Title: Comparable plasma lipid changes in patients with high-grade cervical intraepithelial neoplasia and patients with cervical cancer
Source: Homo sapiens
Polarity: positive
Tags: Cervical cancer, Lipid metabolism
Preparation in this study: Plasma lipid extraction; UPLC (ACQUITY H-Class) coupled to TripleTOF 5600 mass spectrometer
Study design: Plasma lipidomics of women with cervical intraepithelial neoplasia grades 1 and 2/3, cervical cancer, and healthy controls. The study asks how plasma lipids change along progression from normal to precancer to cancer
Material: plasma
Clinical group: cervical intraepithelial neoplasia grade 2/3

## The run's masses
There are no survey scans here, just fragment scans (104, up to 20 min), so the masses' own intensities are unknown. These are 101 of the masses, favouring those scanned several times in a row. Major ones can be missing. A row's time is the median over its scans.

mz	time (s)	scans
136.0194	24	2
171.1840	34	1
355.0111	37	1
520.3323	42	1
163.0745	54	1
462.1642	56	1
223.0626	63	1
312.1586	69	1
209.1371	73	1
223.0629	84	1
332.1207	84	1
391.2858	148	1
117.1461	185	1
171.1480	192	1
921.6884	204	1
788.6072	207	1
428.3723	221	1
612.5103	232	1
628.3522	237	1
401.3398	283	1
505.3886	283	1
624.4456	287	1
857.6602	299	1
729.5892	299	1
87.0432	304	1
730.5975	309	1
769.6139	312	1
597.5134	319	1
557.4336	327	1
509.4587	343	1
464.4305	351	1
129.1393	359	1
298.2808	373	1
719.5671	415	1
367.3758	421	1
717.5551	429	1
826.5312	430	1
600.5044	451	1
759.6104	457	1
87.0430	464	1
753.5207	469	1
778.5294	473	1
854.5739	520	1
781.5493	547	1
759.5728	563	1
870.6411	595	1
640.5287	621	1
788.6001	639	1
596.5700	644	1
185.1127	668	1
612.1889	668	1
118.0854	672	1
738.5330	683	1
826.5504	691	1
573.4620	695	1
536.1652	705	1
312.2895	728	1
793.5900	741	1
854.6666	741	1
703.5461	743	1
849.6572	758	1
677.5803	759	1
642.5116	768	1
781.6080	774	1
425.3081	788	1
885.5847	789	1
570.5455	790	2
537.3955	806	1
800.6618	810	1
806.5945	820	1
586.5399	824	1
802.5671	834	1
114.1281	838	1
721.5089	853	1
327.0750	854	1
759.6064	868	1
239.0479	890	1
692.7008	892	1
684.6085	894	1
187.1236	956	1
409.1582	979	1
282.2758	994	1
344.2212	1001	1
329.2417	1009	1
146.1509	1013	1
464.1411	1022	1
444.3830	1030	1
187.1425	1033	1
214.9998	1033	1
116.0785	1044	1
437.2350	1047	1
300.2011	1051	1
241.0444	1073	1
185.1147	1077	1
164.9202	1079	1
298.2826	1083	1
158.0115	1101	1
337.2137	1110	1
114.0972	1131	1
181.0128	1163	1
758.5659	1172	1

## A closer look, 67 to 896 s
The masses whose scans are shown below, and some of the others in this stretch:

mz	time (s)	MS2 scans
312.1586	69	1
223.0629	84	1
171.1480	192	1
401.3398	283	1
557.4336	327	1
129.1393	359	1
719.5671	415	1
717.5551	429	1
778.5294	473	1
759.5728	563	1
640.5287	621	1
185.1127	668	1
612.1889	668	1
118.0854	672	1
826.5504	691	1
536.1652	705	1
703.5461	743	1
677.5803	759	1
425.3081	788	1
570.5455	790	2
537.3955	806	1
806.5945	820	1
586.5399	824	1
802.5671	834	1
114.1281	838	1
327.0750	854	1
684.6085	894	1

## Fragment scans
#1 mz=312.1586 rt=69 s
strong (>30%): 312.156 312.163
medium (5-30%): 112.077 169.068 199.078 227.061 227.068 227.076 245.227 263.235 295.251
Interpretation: Ion formula probably C19H22NO3+.

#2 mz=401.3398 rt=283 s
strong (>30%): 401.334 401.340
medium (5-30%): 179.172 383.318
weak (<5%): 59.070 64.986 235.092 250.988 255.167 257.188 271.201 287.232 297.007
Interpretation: Ion formula probably C27H45O2+. A better scan would help confirm this.

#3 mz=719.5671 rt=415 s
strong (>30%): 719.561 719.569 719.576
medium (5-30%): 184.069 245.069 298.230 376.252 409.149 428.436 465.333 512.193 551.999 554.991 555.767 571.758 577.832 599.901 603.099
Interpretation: Ion formula probably C39H80N2O7P+. A better scan would help confirm this.

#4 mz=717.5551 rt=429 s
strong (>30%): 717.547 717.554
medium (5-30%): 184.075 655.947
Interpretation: A weak lead: SM 34:2;O3, C39H77N2O7P, [M+H]+. A better scan would help confirm this. Confidence 0.70.

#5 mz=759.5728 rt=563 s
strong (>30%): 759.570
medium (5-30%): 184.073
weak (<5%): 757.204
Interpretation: Likely the lipid PC 34:2 (C42H80NO8P, [M+H]+). The selected precursor is its M+1 isotope peak. Confidence 0.75.

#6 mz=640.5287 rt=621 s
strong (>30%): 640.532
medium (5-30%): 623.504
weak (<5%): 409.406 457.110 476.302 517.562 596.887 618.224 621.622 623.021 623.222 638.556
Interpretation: Likely inorganic or metal-containing ion. Confidence 0.65.

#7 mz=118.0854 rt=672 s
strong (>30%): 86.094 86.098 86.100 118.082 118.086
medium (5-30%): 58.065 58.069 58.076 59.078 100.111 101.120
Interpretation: Ion formula probably C5H12NO2+. A better scan would help confirm this.

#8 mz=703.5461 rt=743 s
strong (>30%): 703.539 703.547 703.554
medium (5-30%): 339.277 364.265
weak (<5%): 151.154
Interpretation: Ion formula probably C39H77NO7P+. The selected precursor is its M+1 isotope peak. Confidence 0.61.

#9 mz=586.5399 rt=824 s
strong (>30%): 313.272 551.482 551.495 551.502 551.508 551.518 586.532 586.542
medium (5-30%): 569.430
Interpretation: Ion formula probably C35H72NO5+. A better scan would help confirm this.

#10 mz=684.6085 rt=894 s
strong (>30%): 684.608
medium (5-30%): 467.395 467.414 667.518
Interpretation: Ion formula probably C41H82NO6+. A better scan would help confirm this. Confidence 0.80.
Fragment ions: 684.608: C41H82NO6+ (precursor) | 467.414: C29H55O4+

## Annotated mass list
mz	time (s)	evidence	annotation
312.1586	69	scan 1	tentatively C19H22NO3+
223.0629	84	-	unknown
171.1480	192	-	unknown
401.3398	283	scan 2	tentatively C27H45O2+
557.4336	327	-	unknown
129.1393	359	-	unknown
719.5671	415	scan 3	tentatively C39H80N2O7P+
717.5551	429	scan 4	tentatively SM 34:2;O3, C39H77N2O7P [M+H]+
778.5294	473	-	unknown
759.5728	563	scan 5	perhaps an isotope peak of C42H81NO8P+
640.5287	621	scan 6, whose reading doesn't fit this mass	unknown
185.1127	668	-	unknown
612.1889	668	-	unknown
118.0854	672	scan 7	tentatively C5H12NO2+
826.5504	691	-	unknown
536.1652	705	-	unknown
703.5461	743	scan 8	perhaps an isotope peak of C39H77NO7P+
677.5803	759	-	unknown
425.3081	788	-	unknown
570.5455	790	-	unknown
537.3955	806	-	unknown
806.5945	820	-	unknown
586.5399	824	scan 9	tentatively C35H72NO5+
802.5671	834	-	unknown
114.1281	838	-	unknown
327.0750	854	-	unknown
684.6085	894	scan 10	tentatively C41H82NO6+